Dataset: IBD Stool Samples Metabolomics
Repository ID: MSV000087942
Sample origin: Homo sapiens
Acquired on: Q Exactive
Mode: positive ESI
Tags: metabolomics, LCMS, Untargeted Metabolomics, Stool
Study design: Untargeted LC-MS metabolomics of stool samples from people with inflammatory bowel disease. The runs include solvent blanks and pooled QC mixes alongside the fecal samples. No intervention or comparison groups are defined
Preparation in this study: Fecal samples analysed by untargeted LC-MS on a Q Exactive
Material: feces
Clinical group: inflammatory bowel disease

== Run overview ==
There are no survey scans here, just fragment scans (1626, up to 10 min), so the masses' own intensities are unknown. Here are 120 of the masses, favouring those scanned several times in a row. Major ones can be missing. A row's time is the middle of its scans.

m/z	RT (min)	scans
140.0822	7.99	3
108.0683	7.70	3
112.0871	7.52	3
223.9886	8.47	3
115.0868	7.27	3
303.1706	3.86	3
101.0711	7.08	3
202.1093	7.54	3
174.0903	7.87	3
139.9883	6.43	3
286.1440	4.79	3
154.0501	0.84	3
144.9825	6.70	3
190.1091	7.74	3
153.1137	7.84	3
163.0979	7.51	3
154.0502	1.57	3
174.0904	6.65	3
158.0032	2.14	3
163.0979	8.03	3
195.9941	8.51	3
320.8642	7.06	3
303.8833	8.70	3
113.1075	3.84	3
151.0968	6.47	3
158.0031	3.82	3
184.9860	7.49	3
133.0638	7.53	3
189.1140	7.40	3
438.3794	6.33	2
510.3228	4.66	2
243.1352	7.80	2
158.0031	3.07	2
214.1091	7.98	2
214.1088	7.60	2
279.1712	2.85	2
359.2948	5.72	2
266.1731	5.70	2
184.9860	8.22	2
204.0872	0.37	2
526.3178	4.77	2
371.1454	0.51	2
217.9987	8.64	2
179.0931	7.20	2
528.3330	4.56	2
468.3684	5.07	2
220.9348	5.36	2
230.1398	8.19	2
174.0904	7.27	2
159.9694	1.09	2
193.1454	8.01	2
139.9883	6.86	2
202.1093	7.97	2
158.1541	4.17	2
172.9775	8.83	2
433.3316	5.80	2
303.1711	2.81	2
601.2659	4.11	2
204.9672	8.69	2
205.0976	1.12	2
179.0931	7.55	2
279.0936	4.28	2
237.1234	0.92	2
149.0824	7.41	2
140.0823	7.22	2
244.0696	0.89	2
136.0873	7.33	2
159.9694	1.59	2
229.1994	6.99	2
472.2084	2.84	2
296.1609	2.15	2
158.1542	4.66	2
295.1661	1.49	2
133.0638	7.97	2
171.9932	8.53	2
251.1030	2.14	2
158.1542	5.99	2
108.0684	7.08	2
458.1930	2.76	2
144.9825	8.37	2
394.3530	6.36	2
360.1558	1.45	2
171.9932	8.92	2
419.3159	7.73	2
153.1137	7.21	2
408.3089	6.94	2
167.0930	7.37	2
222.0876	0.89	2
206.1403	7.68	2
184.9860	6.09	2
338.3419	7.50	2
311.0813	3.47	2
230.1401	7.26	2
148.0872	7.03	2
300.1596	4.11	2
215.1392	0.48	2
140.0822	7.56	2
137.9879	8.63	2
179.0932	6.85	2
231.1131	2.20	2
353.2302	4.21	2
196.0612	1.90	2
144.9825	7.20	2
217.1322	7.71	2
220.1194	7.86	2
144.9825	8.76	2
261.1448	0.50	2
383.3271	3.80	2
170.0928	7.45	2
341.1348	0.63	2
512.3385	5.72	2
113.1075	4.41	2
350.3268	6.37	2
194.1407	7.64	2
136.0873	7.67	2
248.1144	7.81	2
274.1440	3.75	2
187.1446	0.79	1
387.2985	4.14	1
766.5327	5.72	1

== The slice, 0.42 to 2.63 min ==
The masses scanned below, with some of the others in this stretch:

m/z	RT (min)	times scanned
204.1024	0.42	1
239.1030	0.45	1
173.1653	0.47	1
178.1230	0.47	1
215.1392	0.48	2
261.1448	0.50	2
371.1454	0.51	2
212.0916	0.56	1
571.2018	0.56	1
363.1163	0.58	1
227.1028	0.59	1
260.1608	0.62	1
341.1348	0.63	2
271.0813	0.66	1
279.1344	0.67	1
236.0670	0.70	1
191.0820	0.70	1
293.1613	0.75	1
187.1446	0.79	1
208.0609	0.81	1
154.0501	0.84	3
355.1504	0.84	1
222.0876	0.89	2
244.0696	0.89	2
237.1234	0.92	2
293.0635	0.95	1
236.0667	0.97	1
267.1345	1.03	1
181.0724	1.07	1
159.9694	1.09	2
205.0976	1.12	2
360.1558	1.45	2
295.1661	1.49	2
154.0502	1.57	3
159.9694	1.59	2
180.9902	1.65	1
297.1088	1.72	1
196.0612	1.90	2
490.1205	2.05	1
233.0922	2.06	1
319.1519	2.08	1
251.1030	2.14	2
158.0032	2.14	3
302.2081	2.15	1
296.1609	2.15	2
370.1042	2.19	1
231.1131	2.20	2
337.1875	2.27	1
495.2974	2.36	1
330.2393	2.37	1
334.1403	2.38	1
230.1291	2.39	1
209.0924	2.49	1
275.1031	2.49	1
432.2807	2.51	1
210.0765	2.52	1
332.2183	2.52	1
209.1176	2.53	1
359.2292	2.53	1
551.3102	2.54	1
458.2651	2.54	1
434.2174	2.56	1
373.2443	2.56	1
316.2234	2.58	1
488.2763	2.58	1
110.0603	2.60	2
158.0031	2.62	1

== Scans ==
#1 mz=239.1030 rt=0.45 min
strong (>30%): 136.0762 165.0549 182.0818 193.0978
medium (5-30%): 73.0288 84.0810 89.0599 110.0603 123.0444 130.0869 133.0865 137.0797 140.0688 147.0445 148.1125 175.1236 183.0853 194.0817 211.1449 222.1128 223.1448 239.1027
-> Level 3: C11H14N2O4 | [M+H]+ | Gly-Tyr or isomer | NCC(=O)NC(Cc1ccc(O)cc1)C(=O)O.
Assigned peaks:
- 84.0810: C5H10N+
- 123.0444: C7H7O2+
- 130.0869: C6H12NO2+
- 136.0762: C8H10NO+
- 147.0445: C9H7O2+ (C2H8N2O2 lost)
- 165.0549: C9H9O3+ (C2H6N2O lost)
- 182.0818: C9H12NO3+ (C2H3NO lost)
- 193.0978: C10H13N2O2+ (CH2O2 lost)
- 194.0817: C10H12NO3+ (CH3NO lost)
- 239.1027: C11H15N2O4+ (precursor)

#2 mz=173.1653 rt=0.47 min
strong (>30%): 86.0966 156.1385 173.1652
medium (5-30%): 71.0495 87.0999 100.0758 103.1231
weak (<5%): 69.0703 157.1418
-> C9H21N2O+; most likely C9H20N2O as [M+H]+. No structure assigned.
Chance of each structure for C9H20N2O [M+H]+:
- N-(5-aminopentyl)butanamide, CCCC(=O)NCCCCCN (in silico) (11%)
- N-(5-aminopentyl)-2-methylpropanamide, CC(C)C(=O)NCCCCCN (5%)
- not listed (84%)
Assigned peaks:
- 71.0495: C4H7O+
- 86.0966: C5H12N+ (C4H9NO lost)
- 100.0758: C5H10NO+ (C4H11N lost)
- 103.1231: C5H15N2+ (C4H6O lost)
- 156.1385: C9H18NO+ (NH3 lost)
- 173.1652: C9H21N2O+ (precursor)

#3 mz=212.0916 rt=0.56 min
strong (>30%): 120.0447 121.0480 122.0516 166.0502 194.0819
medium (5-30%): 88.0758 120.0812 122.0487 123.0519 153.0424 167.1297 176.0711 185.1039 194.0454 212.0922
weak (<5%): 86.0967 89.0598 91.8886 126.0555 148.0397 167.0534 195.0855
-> C10H14NO4+; most likely C10H13NO4 as [M+H]+. No structure assigned.
Chance of each structure for C10H13NO4 [M+H]+:
- 2,3-dihydroxypropyl 4-aminobenzoate, Nc1ccc(C(=O)OCC(O)CO)cc1 (39%)
- 2,3-dihydroxypropyl 2-aminobenzoate, Nc1ccccc1C(=O)OCC(O)CO (22%)
- 1,3-dihydroxypropan-2-yl 2-aminobenzoate, Nc1ccccc1C(=O)OC(CO)CO (4%)
- not listed (35%)
Assigned peaks:
- 88.0758: C4H10NO+
- 120.0447: C7H6NO+ (C3H8O3 lost)
- 120.0812: C8H10N+ (C2H4O4 lost)
- 126.0555: C6H8NO2+ (C4H6O2 lost)
- 148.0397: C8H6NO2+
- 153.0424: C7H7NO3+•
- 166.0502: C8H8NO3+ (C2H6O lost)
- 176.0711: C10H10NO2+ (2 H2O lost)
- 194.0819: C10H12NO3+ (H2O lost)
- 212.0922: C10H14NO4+ (precursor)

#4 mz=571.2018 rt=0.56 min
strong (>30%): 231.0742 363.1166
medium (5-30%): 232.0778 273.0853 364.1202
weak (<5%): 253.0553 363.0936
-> Tentative composition C22H36KN4O11+. This ion alone may not settle the call.
Assigned peaks:
- 231.0742: C7H16KN2O4+
- 273.0853: C9H18KN2O5+
- 363.1166: C12H24KN2O8+

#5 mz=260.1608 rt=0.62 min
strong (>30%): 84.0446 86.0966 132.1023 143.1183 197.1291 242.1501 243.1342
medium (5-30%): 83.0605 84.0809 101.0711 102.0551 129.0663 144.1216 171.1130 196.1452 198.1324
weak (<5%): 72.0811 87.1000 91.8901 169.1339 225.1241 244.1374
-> C11H22N3O4+; most likely C11H21N3O4 as [M+H]+. No structure assigned. Likely class: Carboxylic acids and derivatives.
Chance of each structure for C11H21N3O4 [M+H]+:
- Gln-Ile, CCC(C)C(NC(=O)C(N)CCC(N)=O)C(=O)O (10%)
- Gln-Leu, CC(C)CC(NC(=O)C(N)CCC(N)=O)C(=O)O (6%)
- not listed (84%)
Assigned peaks:
- 83.0605: C4H7N2+
- 84.0446: C4H6NO+
- 84.0809: C5H10N+
- 86.0966: C5H12N+
- 101.0711: C4H9N2O+
- 102.0551: C4H8NO2+
- 129.0663: C5H9N2O2+
- 132.1023: C6H14NO2+
- 143.1183: C7H15N2O+
- 171.1130: C8H15N2O2+ (C3H7NO2 lost)
- 196.1452: C10H18N3O+ (CH2O2 + H2O lost)
- 197.1291: C10H17N2O2+ (CH5NO2 lost)
- 242.1501: C11H20N3O3+ (H2O lost)
- 243.1342: C11H19N2O4+ (NH3 lost)

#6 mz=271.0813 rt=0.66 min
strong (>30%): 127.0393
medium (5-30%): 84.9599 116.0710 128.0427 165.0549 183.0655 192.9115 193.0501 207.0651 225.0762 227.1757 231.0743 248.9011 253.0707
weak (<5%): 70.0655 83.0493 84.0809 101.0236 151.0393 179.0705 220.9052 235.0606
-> Ion formula C12H15O7+; adduct and structure open.
Assigned peaks:
- 83.0493: C5H7O+
- 101.0236: C4H5O3+
- 127.0393: C6H7O3+
- 151.0393: C8H7O3+
- 165.0549: C9H9O3+
- 179.0705: C10H11O3+ (C2H4O4 lost)
- 183.0655: C9H11O4+ (C3H4O3 lost)
- 193.0501: C10H9O4+ (C2H6O3 lost)
- 207.0651: C11H11O4+ (CH2O2 + H2O lost)
- 225.0762: C11H13O5+ (CH2O2 lost)
- 235.0606: C12H11O5+ (2 H2O lost)
- 253.0707: C12H13O6+ (H2O lost)

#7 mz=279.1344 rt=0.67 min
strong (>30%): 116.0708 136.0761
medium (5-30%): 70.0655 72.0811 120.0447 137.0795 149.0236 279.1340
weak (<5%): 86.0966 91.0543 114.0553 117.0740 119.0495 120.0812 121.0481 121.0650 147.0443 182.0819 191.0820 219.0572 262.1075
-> Level 2: tyrosyl-proline | C14H18N2O4 | [M+H]+ | NC(Cc1ccc(O)cc1)C(=O)N1CCCC1C(=O)O.
Assigned peaks:
- 70.0655: C4H8N+ pyrrolinium (proline/pyrrolidine immonium)
- 72.0811: C4H10N+
- 86.0966: C5H12N+
- 91.0543: C7H7+ benzyl/tropylium
- 114.0553: C5H8NO2+ (piece *N1CCCC1C(=O)O)
- 116.0708: C5H10NO2+ (piece *N1CCCC1C(=O)O)
- 119.0495: C8H7O+
- 120.0812: C8H10N+ phenylalanine immonium
- 121.0650: C8H9O+
- 136.0761: C8H10NO+ tyrosine immonium
- 147.0443: C9H7O2+
- 149.0236: C8H5O3+
- 262.1075: C14H16NO4+ (NH3 lost)
- 279.1340: C14H19N2O4+ (precursor)

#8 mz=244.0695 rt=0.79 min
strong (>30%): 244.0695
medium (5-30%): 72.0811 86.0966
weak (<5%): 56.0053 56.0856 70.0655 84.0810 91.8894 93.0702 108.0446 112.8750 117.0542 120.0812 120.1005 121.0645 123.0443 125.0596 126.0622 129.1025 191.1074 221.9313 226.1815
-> Ion formula C10H11N3NaO3+; adduct and structure open. This ion alone may not settle the call.

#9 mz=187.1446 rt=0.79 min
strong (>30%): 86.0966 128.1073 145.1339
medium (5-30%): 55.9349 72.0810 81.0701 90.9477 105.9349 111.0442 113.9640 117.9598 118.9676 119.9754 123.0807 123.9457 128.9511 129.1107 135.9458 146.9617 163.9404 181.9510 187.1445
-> [M+H]+ of C9H18N2O2: N-(5-acetamidopentyl)acetamide, CC(=O)NCCCCCNC(C)=O.
Chance of each structure for C9H18N2O2 [M+H]+:
- N-(5-acetamidopentyl)acetamide, CC(=O)NCCCCCNC(C)=O (94%)
- not listed (6%)
Assigned peaks:
- 72.0810: C4H10N+
- 81.0701: C6H9+
- 86.0966: C5H12N+
- 123.0807: C8H11O+
- 128.1073: C7H14NO+ (piece *CCCCCNC(C)=O)
- 145.1339: C7H17N2O+ (C2H2O lost)
- 187.1445: C9H19N2O2+ (precursor)

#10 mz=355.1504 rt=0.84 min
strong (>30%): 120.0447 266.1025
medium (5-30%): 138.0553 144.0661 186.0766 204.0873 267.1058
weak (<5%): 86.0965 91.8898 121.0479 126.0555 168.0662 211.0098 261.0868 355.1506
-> C16H23N2O7+; most likely C16H22N2O7 as [M+H]+. No structure assigned.
Chance of each structure for C16H22N2O7 [M+H]+:
- CC(NC(=O)c1ccc(NC2OC(C)C(O)C(O)C2O)cc1)C(=O)O (in silico) (15%)
- not listed (85%)
Assigned peaks:
- 120.0447: C7H6NO+
- 138.0553: C7H8NO2+
- 144.0661: C6H10NO3+
- 168.0662: C8H10NO3+
- 186.0766: C8H12NO4+
- 204.0873: C8H14NO5+
- 266.1025: C13H16NO5+ (C3H7NO2 lost)
- 355.1506: C16H23N2O7+ (precursor)

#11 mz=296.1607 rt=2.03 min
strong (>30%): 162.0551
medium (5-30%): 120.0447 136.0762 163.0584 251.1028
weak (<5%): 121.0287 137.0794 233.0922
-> C14H22N3O4+; most likely C14H18N2O4 as [M+NH4]+. No structure assigned. Likely class: Benzene and substituted derivatives.
Chance of each structure for C14H18N2O4 [M+NH4]+:
- 2-[(4-acetamidobenzoyl)amino]-3-methylbutanoic acid, CC(=O)Nc1ccc(C(=O)NC(C(=O)O)C(C)C)cc1 (16%)
- not listed (84%)
Assigned peaks:
- 120.0447: C7H6NO+
- 121.0287: C7H5O2+
- 136.0762: C8H10NO+
- 162.0551: C9H8NO2+
- 251.1028: C12H15N2O4+ (C2H7N lost)

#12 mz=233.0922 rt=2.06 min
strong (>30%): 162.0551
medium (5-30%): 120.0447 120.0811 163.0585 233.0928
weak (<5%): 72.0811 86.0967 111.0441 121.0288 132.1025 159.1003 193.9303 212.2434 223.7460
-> Tentative composition C12H13N2O3+.
Assigned peaks:
- 120.0447: C7H6NO+
- 120.0811: C8H10N+
- 121.0288: C7H5O2+
- 162.0551: C9H8NO2+ (C3H5NO lost)
- 233.0928: C12H13N2O3+ (precursor)

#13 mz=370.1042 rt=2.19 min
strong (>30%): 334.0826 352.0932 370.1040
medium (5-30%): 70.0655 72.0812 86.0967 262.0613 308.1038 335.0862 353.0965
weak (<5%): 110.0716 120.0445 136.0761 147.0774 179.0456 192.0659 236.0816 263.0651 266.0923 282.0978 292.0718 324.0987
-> C18H16N3O6+; most likely C18H15N3O6 as [M+H]+. No structure assigned.
Assigned peaks:
- 70.0655: C4H8N+
- 136.0761: C8H10NO+
- 192.0659: C10H10NO3+
- 262.0613: C15H8N3O2+
- 292.0718: C16H10N3O3+ (C2H6O3 lost)
- 308.1038: C17H14N3O3+ (CH2O3 lost)
- 334.0826: C18H12N3O4+ (2 H2O lost)
- 352.0932: C18H14N3O5+ (H2O lost)
- 370.1040: C18H16N3O6+ (precursor)

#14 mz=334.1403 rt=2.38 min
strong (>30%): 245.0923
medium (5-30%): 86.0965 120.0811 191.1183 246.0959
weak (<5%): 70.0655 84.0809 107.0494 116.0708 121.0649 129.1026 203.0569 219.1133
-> C16H20N3O5+; most likely C16H19N3O5 as [M+H]+. No structure assigned.
Chance of each structure for C16H19N3O5 [M+H]+:
- CC(NC(=O)CC1NC(=O)C(Cc2ccccc2)NC1=O)C(=O)O (44%)
- not listed (56%)
Assigned peaks:
- 70.0655: C4H8N+
- 86.0965: C5H12N+
- 120.0811: C8H10N+
- 191.1183: C11H15N2O+
- 245.0923: C13H13N2O3+ (C3H7NO2 lost)

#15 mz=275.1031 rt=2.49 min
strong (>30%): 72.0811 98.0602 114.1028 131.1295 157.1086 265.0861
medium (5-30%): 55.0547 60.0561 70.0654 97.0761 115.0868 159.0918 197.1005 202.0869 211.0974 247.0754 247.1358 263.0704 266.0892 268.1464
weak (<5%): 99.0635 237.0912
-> Ion formula C14H15N2O4+; adduct and structure open. A better scan would help confirm this.

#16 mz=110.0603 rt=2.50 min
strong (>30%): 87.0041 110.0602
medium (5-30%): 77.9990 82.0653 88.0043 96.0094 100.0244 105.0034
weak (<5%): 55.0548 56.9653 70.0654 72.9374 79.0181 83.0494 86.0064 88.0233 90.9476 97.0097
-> Ion formula C6H8NO+; adduct and structure open. A better scan would help confirm this. Much of the strong signal is not assigned to this ion.

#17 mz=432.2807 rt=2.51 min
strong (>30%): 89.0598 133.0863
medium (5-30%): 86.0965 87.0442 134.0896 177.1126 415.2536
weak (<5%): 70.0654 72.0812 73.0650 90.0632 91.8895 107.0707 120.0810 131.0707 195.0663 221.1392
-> [M+NH4]+ of C18H38O10, probably Nonaethylene glycol, OCCOCCOCCOCCOCCOCCOCCOCCOCCO.
Chance of each structure for C18H38O10 [M+NH4]+:
- Nonaethylene glycol, OCCOCCOCCOCCOCCOCCOCCOCCOCCO (86%)
- not listed (14%)
Assigned peaks:
- 87.0442: C4H7O2+
- 89.0598: C4H9O2+ (piece *CCOCCO)
- 133.0863: C6H13O3+ (piece *CCOCCOCCO)
- 177.1126: C8H17O4+ (piece *CCOCCOCCOCCO)
- 415.2536: C18H39O10+ (NH3 lost)

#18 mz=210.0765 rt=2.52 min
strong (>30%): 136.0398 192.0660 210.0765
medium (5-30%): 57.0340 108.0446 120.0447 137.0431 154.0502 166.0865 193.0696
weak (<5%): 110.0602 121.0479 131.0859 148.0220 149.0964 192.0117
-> [M+H]+ of C10H11NO4, probably 2-hydroxy-5-(propanoylamino)benzoic acid, CCC(=O)Nc1ccc(O)c(C(=O)O)c1.
Chance of each structure for C10H11NO4 [M+H]+:
- 2-hydroxy-5-(propanoylamino)benzoic acid, CCC(=O)Nc1ccc(O)c(C(=O)O)c1 (75%)
- 5-amino-2-hydroxy-3-propanoylbenzoic acid, CCC(=O)c1cc(N)cc(C(=O)O)c1O (5%)
- not listed (20%)
Assigned peaks:
- 57.0340: C3H5O+
- 108.0446: C6H6NO+
- 120.0447: C7H6NO+ (C3H6O3 lost)
- 136.0398: C7H6NO2+ (C3H6O2 lost)
- 154.0502: C7H8NO3+ (piece *Nc1ccc(O)c(C(=O)O)c1)
- 166.0865: C9H12NO2+ (CO2 lost)
- 192.0660: C10H10NO3+ (H2O lost)
- 210.0765: C10H12NO4+ (precursor)

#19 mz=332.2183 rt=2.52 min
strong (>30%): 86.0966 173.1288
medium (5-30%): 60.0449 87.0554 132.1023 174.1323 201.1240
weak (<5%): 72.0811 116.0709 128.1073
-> C15H30N3O5+; most likely C15H29N3O5 as [M+H]+. No structure assigned.
Chance of each structure for C15H29N3O5 [M+H]+:
- Ser-Ile-Ile, CCC(C)C(NC(=O)C(NC(=O)C(N)CO)C(C)CC)C(=O)O (16%)
- Ser-Ile-Leu, CCC(C)C(NC(=O)C(N)CO)C(=O)NC(CC(C)C)C(=O)O (10%)
- Ser-Leu-Leu, CC(C)CC(NC(=O)C(CC(C)C)NC(=O)C(N)CO)C(=O)O (4%)
- Ser-Leu-Ile, CCC(C)C(NC(=O)C(CC(C)C)NC(=O)C(N)CO)C(=O)O (4%)
- not listed (66%)
Assigned peaks:
- 60.0449: C2H6NO+
- 86.0966: C5H12N+
- 87.0554: C3H7N2O+
- 132.1023: C6H14NO2+
- 173.1288: C8H17N2O2+
- 201.1240: C9H17N2O3+

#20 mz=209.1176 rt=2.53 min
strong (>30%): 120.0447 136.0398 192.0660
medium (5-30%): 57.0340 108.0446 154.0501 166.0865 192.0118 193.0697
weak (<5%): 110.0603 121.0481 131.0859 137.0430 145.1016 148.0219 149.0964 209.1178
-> Ion formula C12H17O3+; adduct and structure open. A better scan would help confirm this. Much of the strong signal is not assigned to this ion.

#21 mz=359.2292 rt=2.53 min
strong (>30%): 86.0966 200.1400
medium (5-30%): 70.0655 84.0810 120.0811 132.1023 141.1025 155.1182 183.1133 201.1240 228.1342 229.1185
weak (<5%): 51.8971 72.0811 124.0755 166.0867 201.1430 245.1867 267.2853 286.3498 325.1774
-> [M+H]+ of C16H30N4O5; a weak lead is Asn-Leu-Ile, CCC(C)C(NC(=O)C(CC(C)C)NC(=O)C(N)CC(N)=O)C(=O)O or something close to it. Likely class: Polypeptides.
Assigned peaks:
- 70.0655: C4H8N+
- 72.0811: C4H10N+
- 84.0810: C5H10N+
- 86.0966: C5H12N+
- 120.0811: C8H10N+
- 132.1023: C6H14NO2+
- 141.1025: C7H13N2O+
- 155.1182: C8H15N2O+
- 183.1133: C9H15N2O2+
- 200.1400: C9H18N3O2+
- 201.1240: C9H17N2O3+
- 228.1342: C10H18N3O3+
- 229.1185: C10H17N2O4+
- 245.1867: C12H25N2O3+

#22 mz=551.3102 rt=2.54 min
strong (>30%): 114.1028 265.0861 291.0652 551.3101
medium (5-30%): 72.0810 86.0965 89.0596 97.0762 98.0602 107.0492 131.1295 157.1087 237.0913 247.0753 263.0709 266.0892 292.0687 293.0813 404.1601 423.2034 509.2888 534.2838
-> Tentatively Hordatine A, NC(N)=NCCCCNC(=O)C=Cc1ccc2c(c1)C(C(=O)NCCCCN=C(N)N)C(c1ccc(O)cc1)O2 (C28H38N8O4, [M+H]+).
Chance of each structure for C28H38N8O4 [M+H]+:
- Hordatine A, NC(N)=NCCCCNC(=O)C=Cc1ccc2c(c1)C(C(=O)NCCCCN=C(N)N)C(c1ccc(O)cc1)O2 (69%)
- not listed (31%)
Assigned peaks:
- 72.0810: C4H10N+
- 86.0965: C5H12N+
- 97.0762: C5H9N2+
- 98.0602: C5H8NO+
- 107.0492: C7H7O+
- 114.1028: C5H12N3+
- 131.1295: C5H15N4+
- 157.1087: C6H13N4O+
- 237.0913: C16H13O2+
- 247.0753: C17H11O2+
- 263.0709: C17H11O3+
- 265.0861: C17H13O3+
- 291.0652: C18H11O4+
- 293.0813: C18H13O4+
- 423.2034: C23H27N4O4+
- 509.2888: C27H37N6O4+ (CH2N2 lost)
- 534.2838: C28H36N7O4+ (NH3 lost)
- 551.3101: C28H39N8O4+ (precursor)

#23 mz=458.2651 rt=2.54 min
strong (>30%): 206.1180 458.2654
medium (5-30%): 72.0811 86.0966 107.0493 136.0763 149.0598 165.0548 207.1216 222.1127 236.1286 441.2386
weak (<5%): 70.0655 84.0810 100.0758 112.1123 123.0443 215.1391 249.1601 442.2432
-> Ion formula C25H36N3O5+; adduct and structure open.
Assigned peaks:
- 72.0811: C4H10N+
- 84.0810: C5H10N+
- 86.0966: C5H12N+
- 107.0493: C7H7O+
- 123.0443: C7H7O2+
- 136.0763: C8H10NO+
- 149.0598: C9H9O2+
- 165.0548: C9H9O3+
- 206.1180: C12H16NO2+
- 222.1127: C12H16NO3+
- 236.1286: C13H18NO3+
- 441.2386: C25H33N2O5+ (NH3 lost)
- 458.2654: C25H36N3O5+ (precursor)

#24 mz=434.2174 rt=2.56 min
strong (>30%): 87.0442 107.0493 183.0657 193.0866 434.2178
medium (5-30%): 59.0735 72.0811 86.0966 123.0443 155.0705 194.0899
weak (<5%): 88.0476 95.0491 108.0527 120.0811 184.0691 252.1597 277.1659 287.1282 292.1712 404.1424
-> By mass alone: 155.0705 C8H11O3+, 123.0443 C7H7O2+, 107.0493 C7H7O+, 87.0442 C4H7O2+, 86.0966 C5H12N+, 72.0811 C4H10N+. No formula scored well. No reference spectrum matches.

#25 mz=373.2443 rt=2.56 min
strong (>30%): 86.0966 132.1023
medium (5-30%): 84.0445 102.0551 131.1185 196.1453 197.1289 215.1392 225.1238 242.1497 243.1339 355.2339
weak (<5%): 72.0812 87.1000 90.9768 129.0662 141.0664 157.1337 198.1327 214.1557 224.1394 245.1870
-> [M+H]+ of C17H32N4O5; a weak lead is Gln-Leu-Ile, CCC(C)C(NC(=O)C(CC(C)C)NC(=O)C(N)CCC(N)=O)C(=O)O or something close to it.
Assigned peaks:
- 84.0445: C4H6NO+
- 86.0966: C5H12N+
- 102.0551: C4H8NO2+
- 131.1185: C6H15N2O+
- 132.1023: C6H14NO2+
- 196.1453: C10H18N3O+
- 197.1289: C10H17N2O2+
- 215.1392: C10H19N2O3+
- 225.1238: C11H17N2O3+
- 242.1497: C11H20N3O3+
- 243.1339: C11H19N2O4+
- 355.2339: C17H31N4O4+ (H2O lost)

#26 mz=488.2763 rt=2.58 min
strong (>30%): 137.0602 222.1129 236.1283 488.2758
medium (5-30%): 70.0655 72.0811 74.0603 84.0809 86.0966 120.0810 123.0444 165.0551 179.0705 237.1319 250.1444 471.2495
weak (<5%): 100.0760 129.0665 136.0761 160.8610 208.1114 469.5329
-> Ion formula C26H38N3O6+; adduct and structure open.
Assigned peaks:
- 70.0655: C4H8N+
- 72.0811: C4H10N+
- 74.0603: C3H8NO+
- 84.0809: C5H10N+
- 86.0966: C5H12N+
- 100.0760: C5H10NO+
- 120.0810: C8H10N+
- 123.0444: C7H7O2+
- 129.0665: C5H9N2O2+
- 136.0761: C8H10NO+
- 137.0602: C8H9O2+
- 165.0551: C9H9O3+
- 179.0705: C10H11O3+
- 222.1129: C12H16NO3+
- 236.1283: C13H18NO3+
- 250.1444: C14H20NO3+
- 471.2495: C26H35N2O6+ (NH3 lost)
- 488.2758: C26H38N3O6+ (precursor)

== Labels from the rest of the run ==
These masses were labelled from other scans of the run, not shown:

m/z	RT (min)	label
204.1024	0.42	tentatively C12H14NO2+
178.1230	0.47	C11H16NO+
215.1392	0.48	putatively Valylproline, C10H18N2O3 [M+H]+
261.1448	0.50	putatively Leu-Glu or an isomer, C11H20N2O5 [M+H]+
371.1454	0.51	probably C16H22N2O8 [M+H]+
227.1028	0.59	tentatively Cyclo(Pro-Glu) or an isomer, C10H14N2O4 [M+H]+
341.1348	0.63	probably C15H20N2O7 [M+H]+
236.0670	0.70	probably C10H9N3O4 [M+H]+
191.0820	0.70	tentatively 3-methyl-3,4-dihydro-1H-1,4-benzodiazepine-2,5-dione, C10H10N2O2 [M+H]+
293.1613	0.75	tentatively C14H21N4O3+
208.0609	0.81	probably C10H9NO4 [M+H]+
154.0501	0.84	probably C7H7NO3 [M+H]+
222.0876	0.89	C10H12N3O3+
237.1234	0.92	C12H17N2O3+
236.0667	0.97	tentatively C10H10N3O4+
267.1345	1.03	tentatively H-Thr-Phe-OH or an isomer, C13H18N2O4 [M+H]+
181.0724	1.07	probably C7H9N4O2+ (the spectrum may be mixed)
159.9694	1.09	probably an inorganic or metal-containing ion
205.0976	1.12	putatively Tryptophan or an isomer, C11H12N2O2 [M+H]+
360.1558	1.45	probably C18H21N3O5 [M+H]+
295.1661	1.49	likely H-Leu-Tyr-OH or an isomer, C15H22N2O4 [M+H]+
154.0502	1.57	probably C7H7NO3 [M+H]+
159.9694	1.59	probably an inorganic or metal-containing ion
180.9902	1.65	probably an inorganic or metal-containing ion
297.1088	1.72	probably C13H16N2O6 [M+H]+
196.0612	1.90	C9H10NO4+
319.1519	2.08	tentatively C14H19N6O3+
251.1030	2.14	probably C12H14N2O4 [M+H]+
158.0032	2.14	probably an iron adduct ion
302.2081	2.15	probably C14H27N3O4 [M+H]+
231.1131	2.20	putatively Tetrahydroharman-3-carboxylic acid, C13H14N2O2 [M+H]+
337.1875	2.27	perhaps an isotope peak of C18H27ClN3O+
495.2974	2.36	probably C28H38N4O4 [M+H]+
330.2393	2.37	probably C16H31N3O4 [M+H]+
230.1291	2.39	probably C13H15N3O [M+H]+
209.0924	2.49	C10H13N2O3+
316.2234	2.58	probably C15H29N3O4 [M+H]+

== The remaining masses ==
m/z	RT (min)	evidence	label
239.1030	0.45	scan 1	tentatively Gly-Tyr or an isomer, C11H14N2O4 [M+H]+
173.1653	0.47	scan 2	probably C9H20N2O [M+H]+
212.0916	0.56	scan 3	probably C10H13NO4 [M+H]+
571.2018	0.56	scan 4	tentatively C22H36KN4O11+
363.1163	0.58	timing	probably [M+Na]+ of the molecule that gives 341.1348 (C15H20N2O7)
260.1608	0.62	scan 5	probably C11H21N3O4 [M+H]+
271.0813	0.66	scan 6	C12H15O7+
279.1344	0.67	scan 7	putatively tyrosyl-proline, C14H18N2O4 [M+H]+
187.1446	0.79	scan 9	N-(5-acetamidopentyl)acetamide, C9H18N2O2 [M+H]+
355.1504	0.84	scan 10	probably C16H22N2O7 [M+H]+
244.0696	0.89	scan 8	probably C10H11N3NaO3+
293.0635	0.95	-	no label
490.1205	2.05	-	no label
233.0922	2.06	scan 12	tentatively C12H13N2O3+
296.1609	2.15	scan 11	probably C14H18N2O4 [M+NH4]+
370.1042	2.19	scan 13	probably C18H15N3O6 [M+H]+
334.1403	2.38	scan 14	probably C16H19N3O5 [M+H]+
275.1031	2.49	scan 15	probably C14H15N2O4+
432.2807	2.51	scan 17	likely Nonaethylene glycol, C18H38O10 [M+NH4]+, usually a lab contaminant
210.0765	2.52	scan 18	likely 2-hydroxy-5-(propanoylamino)benzoic acid, C10H11NO4 [M+H]+
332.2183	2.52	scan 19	probably C15H29N3O5 [M+H]+
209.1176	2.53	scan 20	probably C12H17O3+ (the spectrum may be mixed)
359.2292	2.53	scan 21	tentatively Asn-Leu-Ile or an isomer, C16H30N4O5 [M+H]+
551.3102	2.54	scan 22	tentatively Hordatine A, C28H38N8O4 [M+H]+
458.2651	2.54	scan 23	C25H36N3O5+
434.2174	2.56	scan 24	no label
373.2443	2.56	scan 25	tentatively Gln-Leu-Ile or an isomer, C17H32N4O5 [M+H]+
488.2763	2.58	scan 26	C26H38N3O6+
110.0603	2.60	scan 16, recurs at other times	probably C6H8NO+ (the spectrum may be mixed) (perhaps background, or a peak's tail)
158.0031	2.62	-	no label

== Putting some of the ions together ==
- At 0.63 min, 2 masses probably come from one molecule, C15H20N2O7: 341.1348 [M+H]+ and 363.1163 [M+Na]+.